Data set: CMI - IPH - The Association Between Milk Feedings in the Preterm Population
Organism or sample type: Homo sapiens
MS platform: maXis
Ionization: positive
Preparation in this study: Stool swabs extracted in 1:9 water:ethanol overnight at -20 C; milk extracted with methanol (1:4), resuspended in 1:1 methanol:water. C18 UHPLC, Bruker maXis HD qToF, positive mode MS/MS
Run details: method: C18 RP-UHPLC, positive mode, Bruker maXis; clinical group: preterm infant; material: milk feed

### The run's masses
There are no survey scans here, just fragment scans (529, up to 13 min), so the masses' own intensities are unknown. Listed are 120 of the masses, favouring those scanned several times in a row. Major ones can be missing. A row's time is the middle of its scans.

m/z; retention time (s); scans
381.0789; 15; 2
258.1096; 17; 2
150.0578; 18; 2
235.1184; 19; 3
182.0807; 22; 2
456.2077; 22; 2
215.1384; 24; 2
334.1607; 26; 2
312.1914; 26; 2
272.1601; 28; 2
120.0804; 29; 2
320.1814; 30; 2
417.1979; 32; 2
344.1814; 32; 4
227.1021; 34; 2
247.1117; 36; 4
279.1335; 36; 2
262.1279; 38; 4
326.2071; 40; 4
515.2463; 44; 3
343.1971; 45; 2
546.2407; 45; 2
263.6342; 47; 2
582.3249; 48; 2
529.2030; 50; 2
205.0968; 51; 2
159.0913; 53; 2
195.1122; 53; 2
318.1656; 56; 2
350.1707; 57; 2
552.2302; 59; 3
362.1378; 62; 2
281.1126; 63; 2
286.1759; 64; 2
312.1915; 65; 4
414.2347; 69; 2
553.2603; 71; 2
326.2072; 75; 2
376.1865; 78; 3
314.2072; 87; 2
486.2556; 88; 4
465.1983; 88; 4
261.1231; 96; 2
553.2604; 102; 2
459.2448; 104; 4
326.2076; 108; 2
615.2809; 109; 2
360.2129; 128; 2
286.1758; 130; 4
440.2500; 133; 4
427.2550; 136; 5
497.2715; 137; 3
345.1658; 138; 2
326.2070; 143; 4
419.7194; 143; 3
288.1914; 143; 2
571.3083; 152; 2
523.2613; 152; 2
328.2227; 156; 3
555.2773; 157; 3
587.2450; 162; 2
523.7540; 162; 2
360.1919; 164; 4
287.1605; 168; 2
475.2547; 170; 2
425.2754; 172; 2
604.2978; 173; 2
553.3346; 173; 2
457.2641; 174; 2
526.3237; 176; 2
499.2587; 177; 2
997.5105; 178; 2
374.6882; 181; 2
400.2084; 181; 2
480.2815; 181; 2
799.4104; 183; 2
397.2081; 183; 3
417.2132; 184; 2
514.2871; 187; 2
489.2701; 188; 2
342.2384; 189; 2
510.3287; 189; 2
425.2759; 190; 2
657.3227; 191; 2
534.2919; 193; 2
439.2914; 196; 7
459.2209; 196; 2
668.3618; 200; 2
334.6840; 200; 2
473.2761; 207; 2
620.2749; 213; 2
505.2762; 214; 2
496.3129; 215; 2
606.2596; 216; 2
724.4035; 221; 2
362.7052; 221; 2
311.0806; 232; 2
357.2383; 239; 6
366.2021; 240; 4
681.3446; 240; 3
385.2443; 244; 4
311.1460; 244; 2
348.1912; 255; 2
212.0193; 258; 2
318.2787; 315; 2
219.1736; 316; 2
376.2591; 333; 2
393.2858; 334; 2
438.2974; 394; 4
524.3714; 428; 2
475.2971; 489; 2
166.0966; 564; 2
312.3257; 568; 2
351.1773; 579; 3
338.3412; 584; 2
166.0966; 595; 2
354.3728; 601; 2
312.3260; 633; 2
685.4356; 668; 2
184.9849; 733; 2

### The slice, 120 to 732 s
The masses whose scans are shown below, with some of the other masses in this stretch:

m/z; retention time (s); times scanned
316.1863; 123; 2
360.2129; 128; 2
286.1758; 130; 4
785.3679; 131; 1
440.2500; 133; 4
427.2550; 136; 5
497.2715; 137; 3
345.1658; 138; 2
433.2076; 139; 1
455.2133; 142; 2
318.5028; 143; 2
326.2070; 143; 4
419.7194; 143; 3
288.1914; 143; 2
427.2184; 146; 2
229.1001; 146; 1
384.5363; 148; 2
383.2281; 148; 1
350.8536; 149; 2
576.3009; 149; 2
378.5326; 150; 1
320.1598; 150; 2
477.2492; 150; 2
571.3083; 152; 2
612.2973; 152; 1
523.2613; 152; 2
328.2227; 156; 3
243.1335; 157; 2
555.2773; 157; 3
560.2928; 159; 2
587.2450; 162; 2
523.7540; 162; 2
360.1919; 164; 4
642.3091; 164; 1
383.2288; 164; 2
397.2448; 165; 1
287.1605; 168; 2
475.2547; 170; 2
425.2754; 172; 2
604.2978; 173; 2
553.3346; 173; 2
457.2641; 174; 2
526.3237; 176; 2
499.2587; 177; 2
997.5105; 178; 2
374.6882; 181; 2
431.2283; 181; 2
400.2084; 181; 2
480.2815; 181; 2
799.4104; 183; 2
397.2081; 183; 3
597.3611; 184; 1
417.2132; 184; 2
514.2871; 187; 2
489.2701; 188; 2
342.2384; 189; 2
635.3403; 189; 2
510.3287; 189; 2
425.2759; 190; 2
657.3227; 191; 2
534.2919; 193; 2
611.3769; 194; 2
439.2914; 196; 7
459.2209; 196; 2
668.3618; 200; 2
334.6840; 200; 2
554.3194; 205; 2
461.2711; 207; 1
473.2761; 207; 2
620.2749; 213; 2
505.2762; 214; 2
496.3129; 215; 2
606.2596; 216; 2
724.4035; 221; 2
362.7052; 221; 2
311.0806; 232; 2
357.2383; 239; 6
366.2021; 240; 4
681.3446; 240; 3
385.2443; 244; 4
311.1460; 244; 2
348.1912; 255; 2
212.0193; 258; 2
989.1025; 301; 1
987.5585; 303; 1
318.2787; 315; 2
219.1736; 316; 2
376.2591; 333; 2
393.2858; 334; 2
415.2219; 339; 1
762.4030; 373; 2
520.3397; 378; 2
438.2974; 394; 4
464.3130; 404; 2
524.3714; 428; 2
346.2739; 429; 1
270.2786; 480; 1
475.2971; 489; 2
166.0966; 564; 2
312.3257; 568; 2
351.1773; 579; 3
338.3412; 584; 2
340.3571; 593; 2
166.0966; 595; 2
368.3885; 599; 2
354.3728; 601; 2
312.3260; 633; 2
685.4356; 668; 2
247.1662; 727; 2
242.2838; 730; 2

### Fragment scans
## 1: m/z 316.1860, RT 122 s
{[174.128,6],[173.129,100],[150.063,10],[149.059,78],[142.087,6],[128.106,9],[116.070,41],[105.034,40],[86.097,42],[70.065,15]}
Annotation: C14H26N3O5+; most likely C14H25N3O5 as [M+H]+. No structure assigned.
Structure candidates for C14H25N3O5 [M+H]+, most likely first: Ser-Ile-Pro, CCC(C)C(NC(=O)C(N)CO)C(=O)N1CCCC1C(=O)O (0.10); Ser-Leu-Pro, CC(C)CC(NC(=O)C(N)CO)C(=O)N1CCCC1C(=O)O (0.07); Leu-Ser-Pro, CC(C)CC(N)C(=O)NC(CO)C(=O)N1CCCC1C(=O)O (0.05); not listed (0.78)
Fragment ions: 70.065 C4H8N+; 86.097 C5H12N+; 105.034 C7H5O+; 116.070 C5H10NO2+; 128.106 C7H14NO+; 142.087 C7H12NO2+; 149.059 C9H9O2+; 173.129 C8H17N2O2+; 174.128 C12H16N+

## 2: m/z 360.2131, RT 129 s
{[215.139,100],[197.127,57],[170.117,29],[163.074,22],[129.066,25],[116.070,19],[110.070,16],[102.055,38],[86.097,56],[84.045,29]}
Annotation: Tentatively Glu-Ile-Val, CCC(C)C(NC(=O)C(N)CCC(=O)O)C(=O)NC(C(=O)O)C(C)C or a related isomer (C16H29N3O6, [M+H]+). Class: Polypeptides.
Structure candidates for C16H29N3O6 [M+H]+, most likely first: Glu-Ile-Val, CCC(C)C(NC(=O)C(N)CCC(=O)O)C(=O)NC(C(=O)O)C(C)C (0.34); Glu-Leu-Val, CC(C)CC(NC(=O)C(N)CCC(=O)O)C(=O)NC(C(=O)O)C(C)C (0.09); not listed (0.57)
Fragment ions: 84.045 C4H6NO+; 86.097 C5H12N+; 102.055 C4H8NO2+; 110.070 C5H8N3+; 116.070 C5H10NO2+; 129.066 C5H9N2O2+; 163.074 C10H11O2+; 170.117 C9H16NO2+; 197.127 C10H17N2O2+; 215.139 C10H19N2O3+

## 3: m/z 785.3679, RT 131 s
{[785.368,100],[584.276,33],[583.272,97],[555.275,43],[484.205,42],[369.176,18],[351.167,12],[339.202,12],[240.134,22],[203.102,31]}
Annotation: C33H53N8O14+; most likely C33H52N8O14 as [M+H]+. No structure assigned.
Structure candidates for C33H52N8O14 [M+H]+, most likely first: CC(C)C(NC(=O)C(CC(=O)O)NC(=O)C(CCC(=O)O)NC(=O)C(CCCCN)NC(=O)C1CCC(=O)N1)C(=O)N1CCCC1C(=O)NC(CO)C(=O)O (in silico) (0.17); not listed (0.83)
Fragment ions: 203.102 C8H15N2O4+; 240.134 C11H18N3O3+; 785.368 C33H53N8O14+ precursor

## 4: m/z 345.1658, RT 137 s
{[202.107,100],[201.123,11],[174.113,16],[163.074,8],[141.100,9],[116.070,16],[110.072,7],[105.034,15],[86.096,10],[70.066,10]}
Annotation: By mass alone: 116.070 C5H10NO2+, 86.096 C5H12N+.

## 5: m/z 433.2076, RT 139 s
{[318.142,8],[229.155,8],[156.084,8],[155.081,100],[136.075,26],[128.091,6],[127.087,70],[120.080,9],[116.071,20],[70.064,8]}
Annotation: C21H29N4O6+; most likely C21H28N4O6 as [M+H]+. No structure assigned. Class: Polypeptides.
Structure candidates for C21H28N4O6 [M+H]+, most likely first: NCC(=O)N1CCCC1C(=O)NC(Cc1ccc(O)cc1)C(=O)N1CCCC1C(=O)O (in silico) (0.22); not listed (0.78)
Fragment ions: 70.064 C4H8N+; 116.071 C5H10NO2+; 120.080 C8H10N+; 127.087 C6H11N2O+; 136.075 C8H10NO+; 155.081 C7H11N2O2+

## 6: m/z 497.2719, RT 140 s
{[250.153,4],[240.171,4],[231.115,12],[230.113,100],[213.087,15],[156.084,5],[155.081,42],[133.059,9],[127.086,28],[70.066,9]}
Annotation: Tentatively CCC(C)C(NC(=O)C1CCCN1C(=O)CN)C(=O)N1CCCC1C(=O)NC(CC(N)=O)C(=O)O or a related isomer (C22H36N6O7, [M+H]+).
Fragment ions: 70.066 C4H8N+; 127.086 C6H11N2O+; 155.081 C7H11N2O2+; 230.113 C9H16N3O4+

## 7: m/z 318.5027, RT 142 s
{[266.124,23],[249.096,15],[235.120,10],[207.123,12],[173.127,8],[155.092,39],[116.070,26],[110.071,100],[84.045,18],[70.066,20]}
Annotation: By mass alone: 116.070 C5H10NO2+, 110.071 C5H8N3+, 84.045 C4H6NO+.

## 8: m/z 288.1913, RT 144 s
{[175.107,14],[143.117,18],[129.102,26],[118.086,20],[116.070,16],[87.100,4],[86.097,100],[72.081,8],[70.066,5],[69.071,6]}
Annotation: Tentatively Ile-Gly-Val, CCC(C)C(N)C(=O)NCC(=O)NC(C(=O)O)C(C)C or a related isomer (C13H25N3O4, [M+H]+). Class: Polypeptides.
Fragment ions: 72.081 C4H10N+; 86.097 C5H12N+; 116.070 C5H10NO2+; 118.086 C5H12NO2+; 129.102 C6H13N2O+; 143.117 C7H15N2O+; 175.107 C7H15N2O3+

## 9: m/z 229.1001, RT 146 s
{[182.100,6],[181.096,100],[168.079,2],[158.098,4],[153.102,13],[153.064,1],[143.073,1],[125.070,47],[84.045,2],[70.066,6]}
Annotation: Tentatively cyclo(methionylpropyl), CSCCC1NC(=O)C2CCCN2C1=O or a related isomer (C10H16N2O2S, [M+H]+).
Fragment ions: 125.070 C6H9N2O+; 153.102 C8H13N2O+; 181.096 C9H13N2O2+

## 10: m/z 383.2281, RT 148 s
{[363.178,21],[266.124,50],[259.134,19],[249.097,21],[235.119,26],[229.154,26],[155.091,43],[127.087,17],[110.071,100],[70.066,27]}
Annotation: Best ion formula, uncertain: C18H31N4O5+.
Fragment ions: 70.066 C4H8N+; 110.071 C5H8N3+; 127.087 C6H11N2O+; 229.154 C11H21N2O3+; 235.119 C11H15N4O2+

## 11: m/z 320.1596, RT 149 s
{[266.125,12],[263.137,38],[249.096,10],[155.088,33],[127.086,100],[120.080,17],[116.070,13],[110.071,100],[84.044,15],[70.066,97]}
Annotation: [M+H]+ of C16H21N3O4; probably Gly-Pro-Phe, NCC(=O)N1CCCC1C(=O)NC(Cc1ccccc1)C(=O)O or a near isomer.
Fragment ions: 70.066 C4H8N+; 84.044 C4H6NO+; 110.071 C5H8N3+; 116.070 C5H10NO2+; 120.080 C8H10N+; 127.086 C6H11N2O+; 263.137 C14H19N2O3+; 266.125 C13H18N2O4+•

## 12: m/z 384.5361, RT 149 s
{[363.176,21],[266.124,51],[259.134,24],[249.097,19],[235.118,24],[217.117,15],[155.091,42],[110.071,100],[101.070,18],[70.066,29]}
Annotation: By mass alone: 110.071 C5H8N3+, 101.070 C4H9N2O+.

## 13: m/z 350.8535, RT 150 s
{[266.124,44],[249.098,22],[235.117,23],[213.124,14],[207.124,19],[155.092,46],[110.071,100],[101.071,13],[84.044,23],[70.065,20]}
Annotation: By mass alone: 110.071 C5H8N3+, 101.071 C4H9N2O+, 84.044 C4H6NO+, 70.065 C4H8N+.

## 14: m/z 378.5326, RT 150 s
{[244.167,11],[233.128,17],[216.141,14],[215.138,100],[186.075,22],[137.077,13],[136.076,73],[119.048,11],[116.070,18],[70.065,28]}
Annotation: By mass alone: 136.076 C8H10NO+, 116.070 C5H10NO2+, 70.065 C4H8N+.

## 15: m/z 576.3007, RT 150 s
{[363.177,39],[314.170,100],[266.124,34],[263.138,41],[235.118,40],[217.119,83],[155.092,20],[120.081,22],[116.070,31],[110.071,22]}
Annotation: Best ion formula, uncertain: C23H42N7O10+. This spectrum alone may not be enough to confirm it.
Fragment ions: 110.071 C5H8N3+; 116.070 C5H10NO2+; 120.081 C8H10N+; 155.092 C6H11N4O+; 217.119 C10H13N6+; 235.118 C11H15N4O2+; 263.138 C14H19N2O3+; 314.170 C14H24N3O5+; 363.177 C18H25N3O5+•

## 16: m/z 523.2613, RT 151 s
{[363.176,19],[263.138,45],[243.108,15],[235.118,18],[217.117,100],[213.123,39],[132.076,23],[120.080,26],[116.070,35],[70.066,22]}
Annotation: By mass alone: 120.080 C8H10N+, 116.070 C5H10NO2+.

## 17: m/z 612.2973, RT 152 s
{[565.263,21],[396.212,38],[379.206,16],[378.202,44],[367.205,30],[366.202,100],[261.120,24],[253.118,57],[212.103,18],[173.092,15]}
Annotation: Best ion formula, uncertain: C26H42N7O10+. This spectrum alone may not be enough to confirm it.
Fragment ions: 173.092 C7H13N2O3+; 212.103 C9H14N3O3+; 253.118 C12H17N2O4+; 366.202 C18H28N3O5+; 378.202 C19H28N3O5+; 396.212 C19H30N3O6+

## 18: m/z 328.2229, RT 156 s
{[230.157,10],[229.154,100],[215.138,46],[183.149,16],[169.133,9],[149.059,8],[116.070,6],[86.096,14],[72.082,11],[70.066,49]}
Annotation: Tentatively Diprotin B, CC(C)CC(NC(=O)C1CCCN1C(=O)C(N)C(C)C)C(=O)O or a related isomer (C16H29N3O4, [M+H]+). Class: Carboxylic acids and derivatives.
Structure candidates for C16H29N3O4 [M+H]+, most likely first: Diprotin B, CC(C)CC(NC(=O)C1CCCN1C(=O)C(N)C(C)C)C(=O)O (0.30); CCC(C)C(NC(=O)C1CCCN1C(=O)C(N)C(C)C)C(=O)O (0.11); not listed (0.59)
Fragment ions: 86.096 C5H12N+; 116.070 C5H10NO2+; 149.059 C9H9O2+; 169.133 C9H17N2O+; 183.149 C10H19N2O+; 215.138 C10H19N2O3+; 229.154 C11H21N2O3+

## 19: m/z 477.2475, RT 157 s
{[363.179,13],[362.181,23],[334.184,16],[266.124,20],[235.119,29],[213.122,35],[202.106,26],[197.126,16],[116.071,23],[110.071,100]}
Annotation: By mass alone: 110.071 C5H8N3+.

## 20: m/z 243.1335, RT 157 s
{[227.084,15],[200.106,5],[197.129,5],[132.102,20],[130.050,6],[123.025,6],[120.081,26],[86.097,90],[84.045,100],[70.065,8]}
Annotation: C11H19N2O4+; most likely C11H18N2O4 as [M+H]+. No structure assigned. This scan alone may not settle the call.
Structure candidates for C11H18N2O4 [M+H]+, most likely first: Pyroglutamylleucine, CC(C)CC(NC(=O)C1CCC(=O)N1)C(=O)O (0.21); not listed (0.79)
Fragment ions: 70.065 C4H8N+; 84.045 C4H6NO+; 86.097 C5H12N+; 120.081 C8H10N+; 130.050 C5H8NO3+; 132.102 C6H14NO2+

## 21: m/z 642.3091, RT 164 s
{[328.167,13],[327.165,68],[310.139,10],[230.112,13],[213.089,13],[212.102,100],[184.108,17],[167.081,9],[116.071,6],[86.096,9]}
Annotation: C27H44N7O11+; most likely C27H43N7O11 as [M+H]+. No structure assigned.
Fragment ions: 86.096 C5H12N+; 116.071 C5H10NO2+; 167.081 C8H11N2O2+; 184.108 C8H14N3O2+; 212.102 C9H14N3O3+; 213.089 C12H11N3O+•; 230.112 C7H14N6O3+•; 310.139 C14H20N3O5+

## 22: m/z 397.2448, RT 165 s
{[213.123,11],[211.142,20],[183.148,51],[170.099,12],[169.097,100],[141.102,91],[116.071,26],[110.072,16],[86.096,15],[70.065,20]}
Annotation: C19H33N4O5+; most likely C19H32N4O5 as [M+H]+. No structure assigned.
Fragment ions: 70.065 C4H8N+; 86.096 C5H12N+; 110.072 C5H8N3+; 141.102 C7H13N2O+; 169.097 C8H13N2O2+; 213.123 C10H17N2O3+

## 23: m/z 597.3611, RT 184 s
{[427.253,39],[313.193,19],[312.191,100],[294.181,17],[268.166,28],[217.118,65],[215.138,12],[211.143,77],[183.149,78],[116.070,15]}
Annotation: C28H49N6O8+; most likely C28H48N6O8 as [M+H]+. No structure assigned.
Fragment ions: 116.070 C5H10NO2+; 183.149 C10H19N2O+; 211.143 C11H19N2O2+; 215.138 C10H19N2O3+; 268.166 C15H24O4+•; 294.181 C15H24N3O3+; 312.191 C15H26N3O4+; 427.253 C20H35N4O6+

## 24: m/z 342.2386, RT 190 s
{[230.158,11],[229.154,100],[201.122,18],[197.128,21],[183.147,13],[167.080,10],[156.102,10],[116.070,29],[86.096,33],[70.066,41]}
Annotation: [M+H]+ of C17H31N3O4; probably diprotin A, CCC(C)C(N)C(=O)N1CCCC1C(=O)NC(C(=O)O)C(C)CC or a near isomer.
Structure candidates for C17H31N3O4 [M+H]+, most likely first: diprotin A, CCC(C)C(N)C(=O)N1CCCC1C(=O)NC(C(=O)O)C(C)CC (0.24); Ile-Pro-Leu, CCC(C)C(N)C(=O)N1CCCC1C(=O)NC(CC(C)C)C(=O)O (0.06); CCC(C)C(N)C(=O)N1CCCC1C(=O)NC(C(=O)O)C(C)(C)C (0.06); Leu-Pro-Ile, CCC(C)C(NC(=O)C1CCCN1C(=O)C(N)CC(C)C)C(=O)O (0.06); not listed (0.58)
Fragment ions: 70.066 C4H8N+; 86.096 C5H12N+; 116.070 C5H10NO2+; 156.102 C8H14NO2+; 167.080 C8H11N2O2+; 197.128 C10H17N2O2+; 229.154 C11H21N2O3+

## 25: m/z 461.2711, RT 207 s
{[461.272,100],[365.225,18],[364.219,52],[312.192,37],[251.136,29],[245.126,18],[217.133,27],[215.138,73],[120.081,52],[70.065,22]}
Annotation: C22H38N4NaO5+; most likely C22H38N4O5 as [M+Na]+. No structure assigned. This ion alone may not settle the call.
Fragment ions: 70.065 C4H8N+; 120.081 C8H10N+; 215.138 C10H19N2O3+; 217.133 C13H17N2O+; 245.126 C12H18N2NaO2+; 251.136 C11H20N2NaO3+; 364.219 C17H31N3NaO4+; 461.272 C22H38N4NaO5+ precursor

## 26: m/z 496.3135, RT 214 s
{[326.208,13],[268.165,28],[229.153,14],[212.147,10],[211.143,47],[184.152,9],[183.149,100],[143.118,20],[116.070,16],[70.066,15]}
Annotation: C24H42N5O6+; most likely C24H41N5O6 as [M+H]+. No structure assigned. Class: Polypeptides.
Fragment ions: 116.070 C5H10NO2+; 143.118 C7H15N2O+; 183.149 C10H19N2O+; 211.143 C11H19N2O2+; 268.165 C13H22N3O3+

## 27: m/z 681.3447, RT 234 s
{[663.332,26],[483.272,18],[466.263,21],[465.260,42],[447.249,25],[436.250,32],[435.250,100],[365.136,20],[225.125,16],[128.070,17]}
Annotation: Formula only (level 4): C38H42F2N8O2, [M+H]+.
Fragment ions: 128.070 C6H10NO2+; 225.125 C9H14FN6+; 365.136 C21H15N7+•; 465.260 C30H35F2O2+; 466.263 C31H33FN3+; 663.332 C38H41F2N8O+

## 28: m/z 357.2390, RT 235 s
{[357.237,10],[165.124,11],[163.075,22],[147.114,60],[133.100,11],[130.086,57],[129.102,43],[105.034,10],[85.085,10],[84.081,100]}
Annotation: C18H33N2O5+; most likely C18H32N2O5 as [M+H]+. No structure assigned.
Fragment ions: 84.081 C5H10N+; 105.034 C7H5O+; 129.102 C6H13N2O+; 130.086 C6H12NO2+; 133.100 C10H13+; 163.075 C10H11O2+; 357.237 C18H33N2O5+ precursor

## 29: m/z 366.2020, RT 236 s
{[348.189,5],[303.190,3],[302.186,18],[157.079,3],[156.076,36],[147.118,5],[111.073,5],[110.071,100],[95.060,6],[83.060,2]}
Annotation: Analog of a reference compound (CCCCCCCCCC(=O)N=C(Cc1c[nH]cn1)C(=O)O); mass difference +58.0055, +C2H2O2. Formula C18H27N3O5, [M+H]+. The scaffold is a hypothesis.
Fragment ions: 83.060 C4H7N2+; 95.060 C5H7N2+; 110.071 C5H8N3+; 156.076 C6H10N3O2+; 348.189 C18H26N3O4+

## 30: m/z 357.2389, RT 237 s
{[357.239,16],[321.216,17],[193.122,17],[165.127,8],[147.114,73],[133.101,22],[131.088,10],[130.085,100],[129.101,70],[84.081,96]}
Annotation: C18H33N2O5+; most likely C18H32N2O5 as [M+H]+. No structure assigned.
Fragment ions: 84.081 C5H10N+; 129.101 C6H13N2O+; 130.085 C6H12NO2+; 133.101 C10H13+; 165.127 C11H17O+; 193.122 C12H17O2+; 321.216 C18H29N2O3+; 357.239 C18H33N2O5+ precursor

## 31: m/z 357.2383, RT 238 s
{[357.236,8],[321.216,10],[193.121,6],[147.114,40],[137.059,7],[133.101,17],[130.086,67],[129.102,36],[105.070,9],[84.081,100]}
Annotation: C18H33N2O5+; most likely C18H32N2O5 as [M+H]+. No structure assigned.
Fragment ions: 84.081 C5H10N+; 105.070 C8H9+; 129.102 C6H13N2O+; 130.086 C6H12NO2+; 133.101 C10H13+; 137.059 C8H9O2+; 193.121 C12H17O2+; 321.216 C18H29N2O3+; 357.236 C18H33N2O5+ precursor

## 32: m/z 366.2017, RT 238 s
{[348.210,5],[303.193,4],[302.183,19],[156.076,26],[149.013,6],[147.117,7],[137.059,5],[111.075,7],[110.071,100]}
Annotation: C18H28N3O5+; most likely C18H27N3O5 as [M+H]+. No structure assigned. Class: Carboxylic acids and derivatives.
Fragment ions: 110.071 C5H8N3+; 137.059 C8H9O2+; 147.117 C11H15+; 156.076 C6H10N3O2+

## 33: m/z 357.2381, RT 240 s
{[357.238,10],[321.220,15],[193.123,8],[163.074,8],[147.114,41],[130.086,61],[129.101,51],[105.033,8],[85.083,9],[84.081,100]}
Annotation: C18H33N2O5+; most likely C18H32N2O5 as [M+H]+. No structure assigned. Class: Carboxylic acids and derivatives.
Fragment ions: 84.081 C5H10N+; 105.033 C7H5O+; 129.101 C6H13N2O+; 130.086 C6H12NO2+; 163.074 C10H11O2+; 357.238 C18H33N2O5+ precursor

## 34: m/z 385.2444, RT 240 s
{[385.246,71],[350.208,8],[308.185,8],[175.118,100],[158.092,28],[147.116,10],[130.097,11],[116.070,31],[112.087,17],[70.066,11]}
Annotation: C18H33N4O5+; most likely C18H32N4O5 as [M+H]+. No structure assigned. Class: Carboxylic acids and derivatives.
Fragment ions: 70.066 C4H8N+; 112.087 C5H10N3+; 116.070 C5H10NO2+; 130.097 C5H12N3O+; 147.116 C11H15+; 158.092 C6H12N3O2+; 175.118 C6H15N4O2+; 308.185 C17H26NO4+; 385.246 C18H33N4O5+ precursor

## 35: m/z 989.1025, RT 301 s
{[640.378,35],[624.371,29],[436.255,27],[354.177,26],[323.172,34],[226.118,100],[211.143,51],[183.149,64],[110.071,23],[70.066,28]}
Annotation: Unknown.

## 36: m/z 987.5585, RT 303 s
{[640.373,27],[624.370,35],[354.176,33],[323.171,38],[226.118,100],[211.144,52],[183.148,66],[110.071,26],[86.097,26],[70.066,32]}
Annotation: By mass alone: 86.097 C5H12N+.

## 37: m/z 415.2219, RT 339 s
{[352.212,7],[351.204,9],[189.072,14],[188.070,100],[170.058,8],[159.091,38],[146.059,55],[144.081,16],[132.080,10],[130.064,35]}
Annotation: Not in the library, but it fragments like FA 11:1 amide of tryptophan offset by +43.9898 = +CO2. So [M+H]+ of C23H30N2O5. The formula is firmer than the structure.
Fragment ions: 130.064 C9H8N+; 132.080 C9H10N+; 146.059 C9H8NO+; 159.091 C10H11N2+; 188.070 C11H10NO2+

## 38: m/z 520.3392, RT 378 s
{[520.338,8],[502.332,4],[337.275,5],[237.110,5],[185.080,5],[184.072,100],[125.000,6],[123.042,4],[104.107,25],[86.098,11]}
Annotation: lysophosphatidylcholine; LPC 18:2; C26H50NO7P; [M+H]+.
Fragment ions: 104.107 C5H14NO+; 125.000 C2H6O4P+; 184.072 C5H15NO4P+; 185.080 C9H13O4+; 520.338 C26H51NO7P+ precursor

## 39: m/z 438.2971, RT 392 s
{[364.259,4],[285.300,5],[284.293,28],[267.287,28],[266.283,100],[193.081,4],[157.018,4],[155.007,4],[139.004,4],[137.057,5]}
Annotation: C21H45NO6P+; most likely C21H44NO6P as [M+H]+. No structure assigned.
Fragment ions: 266.283 C18H36N+; 284.293 C18H38NO+

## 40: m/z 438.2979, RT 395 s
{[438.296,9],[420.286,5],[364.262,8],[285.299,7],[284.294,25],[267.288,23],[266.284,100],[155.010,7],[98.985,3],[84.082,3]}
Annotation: [M+H]+ of LPE O-16:1, C21H44NO6P; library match, given at the level the spectrum supports. The chain is known only by its carbons and double bonds.
Fragment ions: 155.010 C3H8O5P+; 266.284 C18H36N+; 284.294 C18H38NO+; 364.262 C18H39NO4P+; 420.286 C21H43NO5P+; 438.296 C21H45NO6P+ precursor

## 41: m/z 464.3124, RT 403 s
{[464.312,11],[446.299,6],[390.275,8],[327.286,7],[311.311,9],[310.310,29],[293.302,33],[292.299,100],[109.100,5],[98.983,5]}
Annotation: C23H47NO6P+; most likely C23H46NO6P as [M+H]+. No structure assigned.
Structure candidates for C23H46NO6P [M+H]+, most likely first: CCCCCC=CCC=CCCCCCCCCNCCOP(=O)(O)OCC(O)CO (in silico) (0.14); not listed (0.86)
Fragment ions: 98.983 H4O4P+; 292.299 C20H38N+; 310.310 C20H40NO+; 390.275 C20H41NO4P+; 464.312 C23H47NO6P+ precursor

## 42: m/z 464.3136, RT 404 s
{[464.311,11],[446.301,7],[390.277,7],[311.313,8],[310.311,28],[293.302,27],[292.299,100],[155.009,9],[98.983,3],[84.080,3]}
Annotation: C23H47NO6P+; most likely C23H46NO6P as [M+H]+. No structure assigned. Class: Glycerophospholipids.
Structure candidates for C23H46NO6P [M+H]+, most likely first: CCCCCC=CCC=CCCCCCCCCNCCOP(=O)(O)OCC(O)CO (in silico) (0.14); not listed (0.86)
Fragment ions: 155.009 C3H8O5P+; 292.299 C20H38N+; 310.311 C20H40NO+; 390.277 C20H41NO4P+; 446.301 C23H45NO5P+; 464.311 C23H47NO6P+ precursor

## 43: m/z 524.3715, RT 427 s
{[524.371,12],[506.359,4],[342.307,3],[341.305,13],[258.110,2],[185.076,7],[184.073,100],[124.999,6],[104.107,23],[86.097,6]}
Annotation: lysophosphatidylcholine; LPC 18:0; C26H54NO7P; [M+H]+.
Fragment ions: 86.097 C5H12N+; 104.107 C5H14NO+; 124.999 C2H6O4P+; 184.073 C5H15NO4P+; 341.305 C21H41O3+; 506.359 C26H53NO6P+; 524.371 C26H55NO7P+ precursor

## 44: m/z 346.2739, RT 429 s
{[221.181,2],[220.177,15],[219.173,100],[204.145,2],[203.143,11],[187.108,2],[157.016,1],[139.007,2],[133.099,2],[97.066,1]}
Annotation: Ion formula C22H36NO2+; adduct and structure open.
Fragment ions: 203.143 C14H19O+; 219.173 C15H23O+

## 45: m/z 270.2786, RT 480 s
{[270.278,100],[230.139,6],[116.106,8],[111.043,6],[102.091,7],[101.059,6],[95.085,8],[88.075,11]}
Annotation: Ion formula C17H36NO+; adduct and structure open.
Structure candidates for C17H35NO [M+H]+, most likely first: Capsi-amide, CC(=O)NCCCCCCCCCCCCC(C)C (0.30); N-Methyl hexadecanamide, CCCCCCCCCCCCCCCC(=O)NC (0.08); N-pentadecylacetamide, CCCCCCCCCCCCCCCNC(C)=O (0.08); N-ethylpentadecanamide, CCCCCCCCCCCCCCC(=O)NCC (0.05); N-(propan-2-yl)tetradecanamide, CCCCCCCCCCCCCC(=O)NC(C)C (0.03); not listed (0.46)
Fragment ions: 88.075 C4H10NO+; 95.085 C7H11+; 102.091 C5H12NO+; 270.278 C17H36NO+ precursor

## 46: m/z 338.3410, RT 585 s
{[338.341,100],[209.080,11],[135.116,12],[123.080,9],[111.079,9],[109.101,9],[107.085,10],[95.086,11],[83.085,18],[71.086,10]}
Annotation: Ion formula C22H44NO+; adduct and structure open.
Fragment ions: 71.086 C5H11+; 83.085 C6H11+; 95.086 C7H11+; 107.085 C8H11+; 109.101 C8H13+; 123.080 C8H11O+; 135.116 C10H15+; 338.341 C22H44NO+ precursor

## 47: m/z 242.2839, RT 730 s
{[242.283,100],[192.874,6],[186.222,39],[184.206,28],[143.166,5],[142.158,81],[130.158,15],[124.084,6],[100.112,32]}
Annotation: [M]+ of C16H36N: Tetrabutylammonium, CCCC[N+](CCCC)(CCCC)CCCC. Class: Organonitrogen compounds.
Structure candidates for C16H36N [M]+, most likely first: Tetrabutylammonium, CCCC[N+](CCCC)(CCCC)CCCC (0.96); not listed (0.04)
Fragment ions: 100.112 C6H14N+; 130.158 C8H20N+; 142.158 C9H20N+; 184.206 C12H26N+; 242.283 C16H36N+ precursor

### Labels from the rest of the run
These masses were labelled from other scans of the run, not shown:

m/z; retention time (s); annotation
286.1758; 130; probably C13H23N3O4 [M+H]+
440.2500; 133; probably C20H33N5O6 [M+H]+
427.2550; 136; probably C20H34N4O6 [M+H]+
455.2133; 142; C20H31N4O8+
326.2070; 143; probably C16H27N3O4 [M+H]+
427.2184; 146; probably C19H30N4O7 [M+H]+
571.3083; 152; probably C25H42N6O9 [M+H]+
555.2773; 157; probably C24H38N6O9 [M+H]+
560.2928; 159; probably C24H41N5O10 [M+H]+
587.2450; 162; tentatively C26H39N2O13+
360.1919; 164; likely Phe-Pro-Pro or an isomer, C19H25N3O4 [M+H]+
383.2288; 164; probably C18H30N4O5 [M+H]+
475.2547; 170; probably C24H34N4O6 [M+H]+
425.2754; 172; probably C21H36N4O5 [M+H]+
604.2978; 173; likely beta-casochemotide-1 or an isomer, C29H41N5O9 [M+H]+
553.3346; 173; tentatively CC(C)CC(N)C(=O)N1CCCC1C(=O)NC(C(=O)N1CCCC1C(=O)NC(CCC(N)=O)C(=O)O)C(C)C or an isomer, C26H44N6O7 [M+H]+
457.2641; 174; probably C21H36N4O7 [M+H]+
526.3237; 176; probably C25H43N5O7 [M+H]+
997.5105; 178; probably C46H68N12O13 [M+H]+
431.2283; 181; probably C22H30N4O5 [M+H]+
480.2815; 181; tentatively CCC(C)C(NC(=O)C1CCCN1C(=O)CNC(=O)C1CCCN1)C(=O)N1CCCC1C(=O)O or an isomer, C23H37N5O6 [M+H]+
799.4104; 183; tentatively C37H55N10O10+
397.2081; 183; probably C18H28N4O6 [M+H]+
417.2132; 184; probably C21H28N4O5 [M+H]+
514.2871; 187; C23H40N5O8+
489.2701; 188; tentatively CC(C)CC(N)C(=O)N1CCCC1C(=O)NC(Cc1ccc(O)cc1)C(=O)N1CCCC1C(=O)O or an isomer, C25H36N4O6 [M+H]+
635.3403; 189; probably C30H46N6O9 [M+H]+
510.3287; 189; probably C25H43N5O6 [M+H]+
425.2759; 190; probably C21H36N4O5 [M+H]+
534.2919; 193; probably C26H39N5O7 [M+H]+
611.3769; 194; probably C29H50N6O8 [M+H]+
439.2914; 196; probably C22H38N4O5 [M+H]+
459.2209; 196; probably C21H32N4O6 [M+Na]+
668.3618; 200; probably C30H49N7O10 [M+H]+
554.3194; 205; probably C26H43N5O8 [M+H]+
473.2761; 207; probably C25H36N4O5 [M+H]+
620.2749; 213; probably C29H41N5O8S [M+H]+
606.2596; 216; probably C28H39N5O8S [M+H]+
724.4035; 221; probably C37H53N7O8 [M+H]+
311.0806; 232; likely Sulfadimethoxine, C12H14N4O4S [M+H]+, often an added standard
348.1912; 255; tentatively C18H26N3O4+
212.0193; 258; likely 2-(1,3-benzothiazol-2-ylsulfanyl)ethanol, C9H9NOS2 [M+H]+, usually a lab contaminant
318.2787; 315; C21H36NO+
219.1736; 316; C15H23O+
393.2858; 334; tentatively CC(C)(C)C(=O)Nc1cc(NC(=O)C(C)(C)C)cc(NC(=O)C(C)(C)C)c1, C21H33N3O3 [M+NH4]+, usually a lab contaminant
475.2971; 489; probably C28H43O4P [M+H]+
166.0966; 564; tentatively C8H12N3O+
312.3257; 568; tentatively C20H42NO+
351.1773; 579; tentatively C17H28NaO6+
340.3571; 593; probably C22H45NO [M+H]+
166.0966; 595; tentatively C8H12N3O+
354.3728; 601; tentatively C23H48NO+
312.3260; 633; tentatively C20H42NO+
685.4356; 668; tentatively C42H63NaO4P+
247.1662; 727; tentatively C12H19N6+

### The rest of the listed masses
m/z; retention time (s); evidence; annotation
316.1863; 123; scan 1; probably C14H25N3O5 [M+H]+
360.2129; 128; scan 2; tentatively Glu-Ile-Val or an isomer, C16H29N3O6 [M+H]+
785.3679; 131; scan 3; probably C33H52N8O14 [M+H]+
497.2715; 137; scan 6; tentatively CCC(C)C(NC(=O)C1CCCN1C(=O)CN)C(=O)N1CCCC1C(=O)NC(CC(N)=O)C(=O)O or an isomer, C22H36N6O7 [M+H]+
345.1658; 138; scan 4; unknown
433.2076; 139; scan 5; probably C21H28N4O6 [M+H]+
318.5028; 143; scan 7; unknown
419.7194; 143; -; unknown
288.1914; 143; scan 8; tentatively Ile-Gly-Val or an isomer, C13H25N3O4 [M+H]+
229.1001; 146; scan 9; tentatively cyclo(methionylpropyl) or an isomer, C10H16N2O2S [M+H]+
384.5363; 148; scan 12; unknown
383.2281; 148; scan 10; tentatively C18H31N4O5+
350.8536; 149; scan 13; unknown
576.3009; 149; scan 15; tentatively C23H42N7O10+
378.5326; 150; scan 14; unknown
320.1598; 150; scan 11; likely Gly-Pro-Phe or an isomer, C16H21N3O4 [M+H]+
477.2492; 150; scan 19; unknown
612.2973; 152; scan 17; tentatively C26H42N7O10+
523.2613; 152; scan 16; unknown
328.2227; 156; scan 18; tentatively Diprotin B or an isomer, C16H29N3O4 [M+H]+
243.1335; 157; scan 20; probably C11H18N2O4 [M+H]+
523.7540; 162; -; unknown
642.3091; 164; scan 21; probably C27H43N7O11 [M+H]+
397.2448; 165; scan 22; probably C19H32N4O5 [M+H]+
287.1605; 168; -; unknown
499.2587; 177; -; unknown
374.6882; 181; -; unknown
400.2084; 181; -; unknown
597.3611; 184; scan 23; probably C28H48N6O8 [M+H]+
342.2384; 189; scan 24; likely diprotin A or an isomer, C17H31N3O4 [M+H]+
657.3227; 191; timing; probably [M+Na]+ of the molecule that gives 635.3403 (C30H46N6O9)
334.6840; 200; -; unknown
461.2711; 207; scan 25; probably C22H38N4O5 [M+Na]+
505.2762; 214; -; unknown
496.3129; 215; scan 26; probably C24H41N5O6 [M+H]+
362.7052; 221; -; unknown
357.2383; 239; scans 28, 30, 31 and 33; probably C18H32N2O5 [M+H]+
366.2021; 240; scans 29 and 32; probably C18H27N3O5 [M+H]+
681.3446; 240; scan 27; probably C38H42F2N8O2 [M+H]+
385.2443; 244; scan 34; probably C18H32N4O5 [M+H]+
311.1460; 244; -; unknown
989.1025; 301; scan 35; unknown
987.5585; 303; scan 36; unknown
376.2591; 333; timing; probably [M+H]+ of the molecule that gives 393.2858 (C21H33N3O3), usually a lab contaminant
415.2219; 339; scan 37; probably C23H30N2O5 [M+H]+
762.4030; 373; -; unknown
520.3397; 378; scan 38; LPC 18:2, C26H50NO7P [M+H]+
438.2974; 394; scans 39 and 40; putatively LPE O-16:1, C21H44NO6P [M+H]+
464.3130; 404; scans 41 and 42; probably C23H46NO6P [M+H]+
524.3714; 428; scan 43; LPC 18:0, C26H54NO7P [M+H]+
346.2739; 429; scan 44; C22H36NO2+
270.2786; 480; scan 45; C17H36NO+
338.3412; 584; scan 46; C22H44NO+
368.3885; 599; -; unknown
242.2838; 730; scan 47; Tetrabutylammonium, C16H36N [M]+, usually a lab contaminant

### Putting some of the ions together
- At 189 s, 2 masses probably come from one molecule, C30H46N6O9: 635.3403 [M+H]+ and 657.3227 [M+Na]+.
- At 334 s, 2 masses probably come from one molecule, tentatively CC(C)(C)C(=O)Nc1cc(NC(=O)C(C)(C)C)cc(NC(=O)C(C)(C)C)c1 (C21H33N3O3), usually a lab contaminant: 393.2858 [M+NH4]+ and 376.2591 [M+H]+.